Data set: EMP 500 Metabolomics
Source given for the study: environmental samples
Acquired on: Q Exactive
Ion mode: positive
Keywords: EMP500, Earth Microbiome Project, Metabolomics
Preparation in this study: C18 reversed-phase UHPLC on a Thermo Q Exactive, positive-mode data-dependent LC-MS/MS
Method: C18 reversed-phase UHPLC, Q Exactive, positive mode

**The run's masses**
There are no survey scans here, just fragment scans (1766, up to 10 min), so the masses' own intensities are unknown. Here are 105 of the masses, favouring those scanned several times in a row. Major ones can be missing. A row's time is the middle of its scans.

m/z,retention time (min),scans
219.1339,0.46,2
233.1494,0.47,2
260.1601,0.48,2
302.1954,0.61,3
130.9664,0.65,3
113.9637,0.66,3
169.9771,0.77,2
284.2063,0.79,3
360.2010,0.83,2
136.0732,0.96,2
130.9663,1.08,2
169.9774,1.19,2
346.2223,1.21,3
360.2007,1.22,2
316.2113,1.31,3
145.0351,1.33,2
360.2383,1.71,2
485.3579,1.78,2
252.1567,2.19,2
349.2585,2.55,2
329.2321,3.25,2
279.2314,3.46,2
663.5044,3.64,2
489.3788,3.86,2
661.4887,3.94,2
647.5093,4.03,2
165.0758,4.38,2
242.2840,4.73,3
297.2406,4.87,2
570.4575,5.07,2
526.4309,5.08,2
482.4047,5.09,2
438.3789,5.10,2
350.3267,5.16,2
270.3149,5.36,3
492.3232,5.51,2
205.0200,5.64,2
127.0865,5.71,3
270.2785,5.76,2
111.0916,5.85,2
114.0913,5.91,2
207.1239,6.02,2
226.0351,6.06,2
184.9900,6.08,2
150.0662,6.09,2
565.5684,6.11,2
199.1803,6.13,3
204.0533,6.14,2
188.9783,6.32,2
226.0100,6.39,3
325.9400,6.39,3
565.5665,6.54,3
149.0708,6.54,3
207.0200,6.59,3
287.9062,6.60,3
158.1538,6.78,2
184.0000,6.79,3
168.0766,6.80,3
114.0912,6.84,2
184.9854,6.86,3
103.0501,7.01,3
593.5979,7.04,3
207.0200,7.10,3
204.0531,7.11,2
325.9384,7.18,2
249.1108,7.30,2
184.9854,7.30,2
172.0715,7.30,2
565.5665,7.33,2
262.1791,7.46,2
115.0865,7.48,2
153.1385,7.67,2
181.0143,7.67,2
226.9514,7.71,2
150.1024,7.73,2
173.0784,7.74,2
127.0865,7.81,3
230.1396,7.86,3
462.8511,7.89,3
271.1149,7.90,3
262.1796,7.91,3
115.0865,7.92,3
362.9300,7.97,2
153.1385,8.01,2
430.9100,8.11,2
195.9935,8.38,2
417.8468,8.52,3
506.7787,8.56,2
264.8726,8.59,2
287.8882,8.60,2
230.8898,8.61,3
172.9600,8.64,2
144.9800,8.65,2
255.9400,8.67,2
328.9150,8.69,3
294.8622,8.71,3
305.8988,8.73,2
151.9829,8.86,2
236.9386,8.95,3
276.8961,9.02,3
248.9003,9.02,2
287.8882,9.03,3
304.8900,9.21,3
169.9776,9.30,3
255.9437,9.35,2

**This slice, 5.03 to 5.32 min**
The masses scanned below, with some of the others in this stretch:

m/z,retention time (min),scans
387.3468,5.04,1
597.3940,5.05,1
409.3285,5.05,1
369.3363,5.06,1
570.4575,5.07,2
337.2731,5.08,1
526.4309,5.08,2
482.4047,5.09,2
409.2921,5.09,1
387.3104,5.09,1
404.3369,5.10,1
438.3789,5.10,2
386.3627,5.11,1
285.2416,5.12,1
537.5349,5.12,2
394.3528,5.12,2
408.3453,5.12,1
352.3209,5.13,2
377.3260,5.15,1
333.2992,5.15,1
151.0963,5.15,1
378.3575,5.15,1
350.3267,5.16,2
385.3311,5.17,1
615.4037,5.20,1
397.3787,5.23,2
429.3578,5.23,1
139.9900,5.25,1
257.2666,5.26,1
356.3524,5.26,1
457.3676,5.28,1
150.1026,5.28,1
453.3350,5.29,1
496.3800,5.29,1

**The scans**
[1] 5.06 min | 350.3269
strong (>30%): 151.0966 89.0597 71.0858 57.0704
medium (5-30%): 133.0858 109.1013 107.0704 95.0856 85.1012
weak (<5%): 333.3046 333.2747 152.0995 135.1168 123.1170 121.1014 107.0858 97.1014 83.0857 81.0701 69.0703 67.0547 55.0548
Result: Tentatively 2-[2-(2-tridecoxyethoxy)ethoxy]ethanol, CCCCCCCCCCCCCOCCOCCOCCO or a related isomer (C19H40O4, [M+NH4]+). Class: Organooxygen compounds.
Fragment ions:
151.0966 C6H15O4+
109.1013 C8H13+
107.0704 C4H11O3+
95.0856 C7H11+
85.1012 C6H13+
81.0701 C6H9+
71.0858 C5H11+
57.0704 C4H9+

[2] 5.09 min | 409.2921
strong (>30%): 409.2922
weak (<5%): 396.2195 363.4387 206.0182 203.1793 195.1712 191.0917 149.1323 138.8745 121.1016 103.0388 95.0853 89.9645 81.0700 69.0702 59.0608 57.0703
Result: By mass alone: 149.1323 C11H17+, 121.1016 C9H13+, 103.0388 C4H7O3+, 95.0853 C7H11+, 81.0700 C6H9+, 69.0702 C5H9+, 59.0608 C2H7N2+, 57.0703 C4H9+.

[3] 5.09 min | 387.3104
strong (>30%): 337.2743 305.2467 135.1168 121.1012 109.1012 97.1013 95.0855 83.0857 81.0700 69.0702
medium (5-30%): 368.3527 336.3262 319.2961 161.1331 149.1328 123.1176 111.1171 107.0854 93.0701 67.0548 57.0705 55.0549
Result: C22H43O5+; most likely C22H42O5 as [M+H]+. No structure assigned. Class: Fatty Acyls.
Fragment ions:
337.2743 C21H37O3+
305.2467 C20H33O2+
161.1331 C12H17+
149.1328 C11H17+
135.1168 C10H15+
123.1176 C9H15+
121.1012 C9H13+
111.1171 C8H15+
109.1012 C8H13+
107.0854 C8H11+
97.1013 C7H13+
95.0855 C7H11+
93.0701 C7H9+
83.0857 C6H11+
81.0700 C6H9+
69.0702 C5H9+
67.0548 C5H7+
57.0705 C4H9+
55.0549 C4H7+

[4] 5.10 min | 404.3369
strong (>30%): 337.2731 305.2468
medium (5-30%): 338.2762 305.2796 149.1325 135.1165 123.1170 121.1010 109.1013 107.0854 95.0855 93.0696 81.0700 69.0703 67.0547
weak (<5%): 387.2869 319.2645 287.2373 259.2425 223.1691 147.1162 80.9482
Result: Appears at about the same time as scan 3, and the two masses fit one molecule, C22H42O5, as [M+H]+ there and [M+NH4]+ here. That would make the ion C22H46NO5+.
Fragment ions:
337.2731 C21H37O3+
319.2645 C21H35O2+
305.2468 C20H33O2+
287.2373 C20H31O+
149.1325 C11H17+
135.1165 C10H15+
123.1170 C9H15+
121.1010 C9H13+
109.1013 C8H13+
107.0854 C8H11+
95.0855 C7H11+
93.0696 C7H9+
81.0700 C6H9+
69.0703 C5H9+
67.0547 C5H7+

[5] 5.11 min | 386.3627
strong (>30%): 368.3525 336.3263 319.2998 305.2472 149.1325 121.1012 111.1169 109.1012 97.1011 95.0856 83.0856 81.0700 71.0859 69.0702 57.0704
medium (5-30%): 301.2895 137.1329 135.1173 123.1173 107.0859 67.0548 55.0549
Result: The ion is C23H48NO3+. Class: Fatty Acyls.
Fragment ions:
368.3525 C23H46NO2+
336.3263 C22H42NO+
319.2998 C22H39O+
301.2895 C22H37+
149.1325 C11H17+
137.1329 C10H17+
135.1173 C10H15+
123.1173 C9H15+
121.1012 C9H13+
111.1169 C8H15+
109.1012 C8H13+
107.0859 C8H11+
97.1011 C7H13+
95.0856 C7H11+
83.0856 C6H11+
81.0700 C6H9+
71.0859 C5H11+
69.0702 C5H9+
67.0548 C5H7+
57.0704 C4H9+
55.0549 C4H7+

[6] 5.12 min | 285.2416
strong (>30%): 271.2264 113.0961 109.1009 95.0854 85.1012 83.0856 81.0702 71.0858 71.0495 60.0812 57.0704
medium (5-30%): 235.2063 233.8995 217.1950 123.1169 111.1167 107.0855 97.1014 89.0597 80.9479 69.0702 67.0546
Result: C17H33O3+; most likely C17H32O3 as [M+H]+. No structure assigned.
Fragment ions:
271.2264 C16H31O3+
235.2063 C16H27O+
217.1950 C16H25+
123.1169 C9H15+
113.0961 C7H13O+
111.1167 C8H15+
109.1009 C8H13+
107.0855 C8H11+
97.1014 C7H13+
95.0854 C7H11+
85.1012 C6H13+
83.0856 C6H11+
81.0702 C6H9+
71.0858 C5H11+
71.0495 C4H7O+
69.0702 C5H9+
67.0546 C5H7+
57.0704 C4H9+

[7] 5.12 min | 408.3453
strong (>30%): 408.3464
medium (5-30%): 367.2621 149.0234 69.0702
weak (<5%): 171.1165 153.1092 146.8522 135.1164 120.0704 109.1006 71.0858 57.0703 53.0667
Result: By mass alone: 171.1165 C13H15+, 135.1164 C10H15+, 109.1006 C8H13+, 71.0858 C5H11+, 69.0702 C5H9+, 57.0703 C4H9+.

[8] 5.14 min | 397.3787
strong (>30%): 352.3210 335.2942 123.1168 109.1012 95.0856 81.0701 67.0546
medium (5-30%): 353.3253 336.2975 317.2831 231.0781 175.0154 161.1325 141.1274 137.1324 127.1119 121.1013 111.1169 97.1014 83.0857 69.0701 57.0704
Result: Best ion formula, uncertain: C24H49N2O2+. Another ion of the same compound would help confirm this.
Fragment ions:
352.3210 C22H42NO2+
161.1325 C12H17+
141.1274 C9H17O+
137.1324 C10H17+
127.1119 C8H15O+
123.1168 C9H15+
121.1013 C9H13+
111.1169 C8H15+
109.1012 C8H13+
97.1014 C7H13+
95.0856 C7H11+
83.0857 C6H11+
81.0701 C6H9+
69.0701 C5H9+
67.0546 C5H7+
57.0704 C4H9+

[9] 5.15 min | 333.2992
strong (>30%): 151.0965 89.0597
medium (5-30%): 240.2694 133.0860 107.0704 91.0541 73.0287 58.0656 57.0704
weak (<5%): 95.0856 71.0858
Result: Elutes with scan 1, and together they fit one molecule, C19H40O4, as [M+NH4]+ there and [M+H]+ here. Tentatively 2-[2-(2-tridecoxyethoxy)ethoxy]ethanol, CCCCCCCCCCCCCOCCOCCOCCO or a related isomer (C19H40O4, [M+H]+). Class: Organooxygen compounds.
Fragment ions:
151.0965 C6H15O4+
107.0704 C4H11O3+
91.0541 C7H7+
73.0287 C3H5O2+
57.0704 C4H9+

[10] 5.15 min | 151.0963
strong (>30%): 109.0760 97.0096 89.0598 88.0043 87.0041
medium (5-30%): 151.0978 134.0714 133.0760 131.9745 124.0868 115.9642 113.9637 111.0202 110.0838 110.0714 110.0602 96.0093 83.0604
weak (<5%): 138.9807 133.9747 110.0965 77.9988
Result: Mass differences fit HCN to 124.0868. By mass alone: 109.0760 C6H9N2+, 89.0598 C4H9O2+, 83.0604 C4H7N2+. Commonly read as 89.0598 (polyethylene glycol unit), though other structures fit.

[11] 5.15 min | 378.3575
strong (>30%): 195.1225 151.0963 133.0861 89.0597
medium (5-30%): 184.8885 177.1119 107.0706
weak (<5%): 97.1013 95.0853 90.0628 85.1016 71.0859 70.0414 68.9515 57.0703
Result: Tentatively 2-[2-(2-pentadecoxyethoxy)ethoxy]ethanol, CCCCCCCCCCCCCCCOCCOCCOCCO or a related isomer (C21H44O4, [M+NH4]+).
Ranked candidates for C21H44O4 [M+NH4]+:
2-[2-(2-pentadecoxyethoxy)ethoxy]ethanol, CCCCCCCCCCCCCCCOCCOCCOCCO, p=0.37
something else, p=0.63
Fragment ions:
151.0963 C6H15O4+
107.0706 C4H11O3+

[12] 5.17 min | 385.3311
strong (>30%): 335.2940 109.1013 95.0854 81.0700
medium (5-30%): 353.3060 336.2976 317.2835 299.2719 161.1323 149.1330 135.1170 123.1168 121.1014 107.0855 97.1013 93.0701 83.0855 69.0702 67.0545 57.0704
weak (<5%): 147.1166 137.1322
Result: C23H45O4+; most likely C23H44O4 as [M+H]+. No structure assigned.
Fragment ions:
353.3060 C22H41O3+
335.2940 C22H39O2+
317.2835 C22H37O+
299.2719 C22H35+
161.1323 C12H17+
149.1330 C11H17+
147.1166 C11H15+
137.1322 C10H17+
135.1170 C10H15+
123.1168 C9H15+
121.1014 C9H13+
109.1013 C8H13+
107.0855 C8H11+
97.1013 C7H13+
95.0854 C7H11+
93.0701 C7H9+
83.0855 C6H11+
81.0700 C6H9+
69.0702 C5H9+
67.0545 C5H7+
57.0704 C4H9+

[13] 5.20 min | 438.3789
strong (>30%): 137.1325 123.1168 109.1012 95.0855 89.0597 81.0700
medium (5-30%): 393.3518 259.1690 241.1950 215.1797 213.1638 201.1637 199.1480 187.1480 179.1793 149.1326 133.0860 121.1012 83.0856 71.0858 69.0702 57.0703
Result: Best ion formula, uncertain: C23H52NO6+.
Ranked candidates for C23H48O6 [M+NH4]+:
2-[2-[2-[2-(2-tridecoxyethoxy)ethoxy]ethoxy]ethoxy]ethanol, CCCCCCCCCCCCCOCCOCCOCCOCCOCCO, p=0.18
something else, p=0.82
Fragment ions:
215.1797 C16H23+
213.1638 C16H21+
201.1637 C15H21+
199.1480 C15H19+
187.1480 C14H19+
179.1793 C13H23+
149.1326 C11H17+
137.1325 C10H17+
123.1168 C9H15+
121.1012 C9H13+
109.1012 C8H13+
95.0855 C7H11+
83.0856 C6H11+
81.0700 C6H9+
71.0858 C5H11+
69.0702 C5H9+
57.0703 C4H9+

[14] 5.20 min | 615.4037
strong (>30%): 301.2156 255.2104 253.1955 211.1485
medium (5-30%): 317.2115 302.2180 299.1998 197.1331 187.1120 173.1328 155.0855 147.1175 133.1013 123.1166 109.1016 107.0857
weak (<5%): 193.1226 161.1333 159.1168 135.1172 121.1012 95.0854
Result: Best ion formula, uncertain: C40H55O5+. Another ion of the same compound would help confirm this.
Fragment ions:
317.2115 C20H29O3+
301.2156 C20H29O2+
299.1998 C20H27O2+
255.2104 C19H27+
253.1955 C19H25+
211.1485 C16H19+
197.1331 C15H17+
193.1226 C12H17O2+
187.1120 C13H15O+
173.1328 C13H17+
159.1168 C12H15+
155.0855 C12H11+
147.1175 C11H15+
135.1172 C10H15+
133.1013 C10H13+
123.1166 C9H15+
121.1012 C9H13+
109.1016 C8H13+
107.0857 C8H11+
95.0854 C7H11+

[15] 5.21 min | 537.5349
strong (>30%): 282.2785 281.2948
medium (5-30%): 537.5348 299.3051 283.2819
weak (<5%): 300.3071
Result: Tentatively N-[2-(hexadecanoylamino)ethyl]hexadecanamide, CCCCCCCCCCCCCCCC(=O)NCCNC(=O)CCCCCCCCCCCCCCC or a related isomer (C34H68N2O2, [M+H]+). Class: Fatty Acyls.
Fragment ions:
537.5348 precursor
299.3051 C18H39N2O+
282.2785 C18H36NO+
281.2948 C18H37N2+

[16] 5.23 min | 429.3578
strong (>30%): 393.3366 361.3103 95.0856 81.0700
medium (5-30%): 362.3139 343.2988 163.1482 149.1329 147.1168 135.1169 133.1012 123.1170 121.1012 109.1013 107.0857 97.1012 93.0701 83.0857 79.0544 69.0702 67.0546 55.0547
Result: Tentatively the lipid MG 22:1;O (C25H48O5, [M+H]+).
Fragment ions:
393.3366 C25H45O3+
361.3103 C24H41O2+
343.2988 C24H39O+
163.1482 C12H19+
149.1329 C11H17+
147.1168 C11H15+
135.1169 C10H15+
133.1012 C10H13+
123.1170 C9H15+
121.1012 C9H13+
109.1013 C8H13+
107.0857 C8H11+
97.1012 C7H13+
95.0856 C7H11+
93.0701 C7H9+
83.0857 C6H11+
81.0700 C6H9+
79.0544 C6H7+
69.0702 C5H9+
67.0546 C5H7+
55.0547 C4H7+

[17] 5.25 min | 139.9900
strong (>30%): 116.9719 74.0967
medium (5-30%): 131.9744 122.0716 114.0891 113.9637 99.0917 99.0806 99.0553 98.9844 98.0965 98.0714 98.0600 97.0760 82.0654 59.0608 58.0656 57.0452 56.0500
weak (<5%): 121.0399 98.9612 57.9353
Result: Reads as inorganic or metal-containing ion. This scan alone may not settle the call.

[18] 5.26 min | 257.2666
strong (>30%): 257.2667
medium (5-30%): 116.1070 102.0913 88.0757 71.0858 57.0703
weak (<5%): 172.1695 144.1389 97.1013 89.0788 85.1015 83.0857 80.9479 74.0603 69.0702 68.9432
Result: The ion is C16H34NO+. What was isolated is the M+1 isotope of that ion.

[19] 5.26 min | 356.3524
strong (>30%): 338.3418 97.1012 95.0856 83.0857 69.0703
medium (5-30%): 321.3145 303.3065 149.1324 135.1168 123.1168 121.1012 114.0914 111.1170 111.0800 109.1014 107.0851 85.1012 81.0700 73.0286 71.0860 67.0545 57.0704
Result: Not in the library, but it fragments like FA 22:1 offset by +17.0265 = +H3N. That gives C22H46NO2+. Probably ammonia added, most simply the ammonium adduct of the same compound; the site is not known. The link is tentative.
Fragment ions:
338.3418 C22H44NO+
321.3145 C22H41O+
303.3065 C22H39+
149.1324 C11H17+
135.1168 C10H15+
123.1168 C9H15+
121.1012 C9H13+
114.0914 C6H12NO+
111.1170 C8H15+
111.0800 C7H11O+
109.1014 C8H13+
107.0851 C8H11+
97.1012 C7H13+
95.0856 C7H11+
85.1012 C6H13+
83.0857 C6H11+
81.0700 C6H9+
71.0860 C5H11+
69.0703 C5H9+
67.0545 C5H7+
57.0704 C4H9+

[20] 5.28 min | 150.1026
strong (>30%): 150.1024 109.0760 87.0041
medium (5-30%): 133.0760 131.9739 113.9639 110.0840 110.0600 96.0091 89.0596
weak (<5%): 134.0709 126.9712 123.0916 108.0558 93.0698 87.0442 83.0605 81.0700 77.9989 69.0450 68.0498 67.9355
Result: The ion is C8H12N3+.

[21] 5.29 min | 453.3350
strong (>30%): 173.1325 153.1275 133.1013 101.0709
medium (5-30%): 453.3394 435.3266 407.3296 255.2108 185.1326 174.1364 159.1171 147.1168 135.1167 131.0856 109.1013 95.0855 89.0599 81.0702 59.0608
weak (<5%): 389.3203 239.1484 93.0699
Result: C30H45O3+; most likely C30H44O3 as [M+H]+. No structure assigned.
Fragment ions:
453.3394 precursor
435.3266 C30H43O2+
407.3296 C29H43O+
255.2108 C19H27+
185.1326 C14H17+
173.1325 C13H17+
159.1171 C12H15+
153.1275 C10H17O+
147.1168 C11H15+
135.1167 C10H15+
133.1013 C10H13+
131.0856 C10H11+
109.1013 C8H13+
95.0855 C7H11+
81.0702 C6H9+

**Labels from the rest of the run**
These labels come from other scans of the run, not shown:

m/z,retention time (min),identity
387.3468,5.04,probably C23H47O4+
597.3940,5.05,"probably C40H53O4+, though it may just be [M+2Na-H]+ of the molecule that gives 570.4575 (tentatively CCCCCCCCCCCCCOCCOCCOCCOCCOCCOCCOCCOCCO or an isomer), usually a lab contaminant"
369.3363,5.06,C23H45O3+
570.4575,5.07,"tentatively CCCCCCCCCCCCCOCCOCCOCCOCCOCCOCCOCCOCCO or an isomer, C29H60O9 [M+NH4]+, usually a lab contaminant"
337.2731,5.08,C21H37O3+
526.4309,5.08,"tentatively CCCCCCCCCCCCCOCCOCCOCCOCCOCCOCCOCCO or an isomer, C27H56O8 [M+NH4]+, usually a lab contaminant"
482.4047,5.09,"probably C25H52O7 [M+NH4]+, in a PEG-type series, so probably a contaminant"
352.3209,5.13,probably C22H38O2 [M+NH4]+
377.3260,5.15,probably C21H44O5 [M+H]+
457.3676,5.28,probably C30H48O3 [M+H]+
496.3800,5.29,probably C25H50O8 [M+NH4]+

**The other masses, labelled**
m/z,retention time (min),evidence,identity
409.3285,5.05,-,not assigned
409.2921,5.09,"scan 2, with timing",probably [M+Na]+ of the molecule that gives 387.3104 (C22H42O5)
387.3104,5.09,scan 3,probably C22H42O5 [M+H]+
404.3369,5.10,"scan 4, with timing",probably [M+NH4]+ of the molecule that gives 387.3104 (C22H42O5)
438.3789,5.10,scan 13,"tentatively C23H52NO6+, in a PEG-type series, so probably a contaminant"
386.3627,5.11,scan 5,C23H48NO3+
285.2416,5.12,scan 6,probably C17H32O3 [M+H]+
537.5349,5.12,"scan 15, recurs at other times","tentatively N-[2-(hexadecanoylamino)ethyl]hexadecanamide or an isomer, C34H68N2O2 [M+H]+, usually a lab contaminant (perhaps background, or a peak's tail)"
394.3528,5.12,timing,probably [M+NH4]+ of the molecule that gives 377.3260 (C21H44O5)
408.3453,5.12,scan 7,not assigned
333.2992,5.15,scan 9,"tentatively 2-[2-(2-tridecoxyethoxy)ethoxy]ethanol or an isomer, C19H40O4 [M+H]+, usually a lab contaminant"
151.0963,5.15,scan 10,not assigned
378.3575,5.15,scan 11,"tentatively 2-[2-(2-pentadecoxyethoxy)ethoxy]ethanol or an isomer, C21H44O4 [M+NH4]+, usually a lab contaminant"
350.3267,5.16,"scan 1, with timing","probably [M+NH4]+ of the molecule that gives 333.2992 (tentatively 2-[2-(2-tridecoxyethoxy)ethoxy]ethanol or an isomer), usually a lab contaminant"
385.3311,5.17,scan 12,probably C23H44O4 [M+H]+
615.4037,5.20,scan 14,tentatively C40H55O5+
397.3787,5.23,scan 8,tentatively C24H49N2O2+
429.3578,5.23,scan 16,"tentatively MG 22:1;O, C25H48O5 [M+H]+"
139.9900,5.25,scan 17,probably an inorganic or metal-containing ion
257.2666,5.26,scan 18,perhaps an isotope peak of C16H34NO+
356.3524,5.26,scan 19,C22H46NO2+
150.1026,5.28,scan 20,probably C8H12N3+
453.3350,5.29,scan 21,probably C30H44O3 [M+H]+

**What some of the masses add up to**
- At 5.09 min, 3 masses probably come from one molecule, C22H42O5: 387.3104 [M+H]+, 409.2921 [M+Na]+ and 404.3369 [M+NH4]+.
- At 5.15 min, 2 masses probably come from one molecule, C21H44O5: 377.3260 [M+H]+ and 394.3528 [M+NH4]+.
- At 5.15 min, 2 masses probably come from one molecule, tentatively 2-[2-(2-tridecoxyethoxy)ethoxy]ethanol or an isomer (C19H40O4), usually a lab contaminant: 333.2992 [M+H]+ and 350.3267 [M+NH4]+.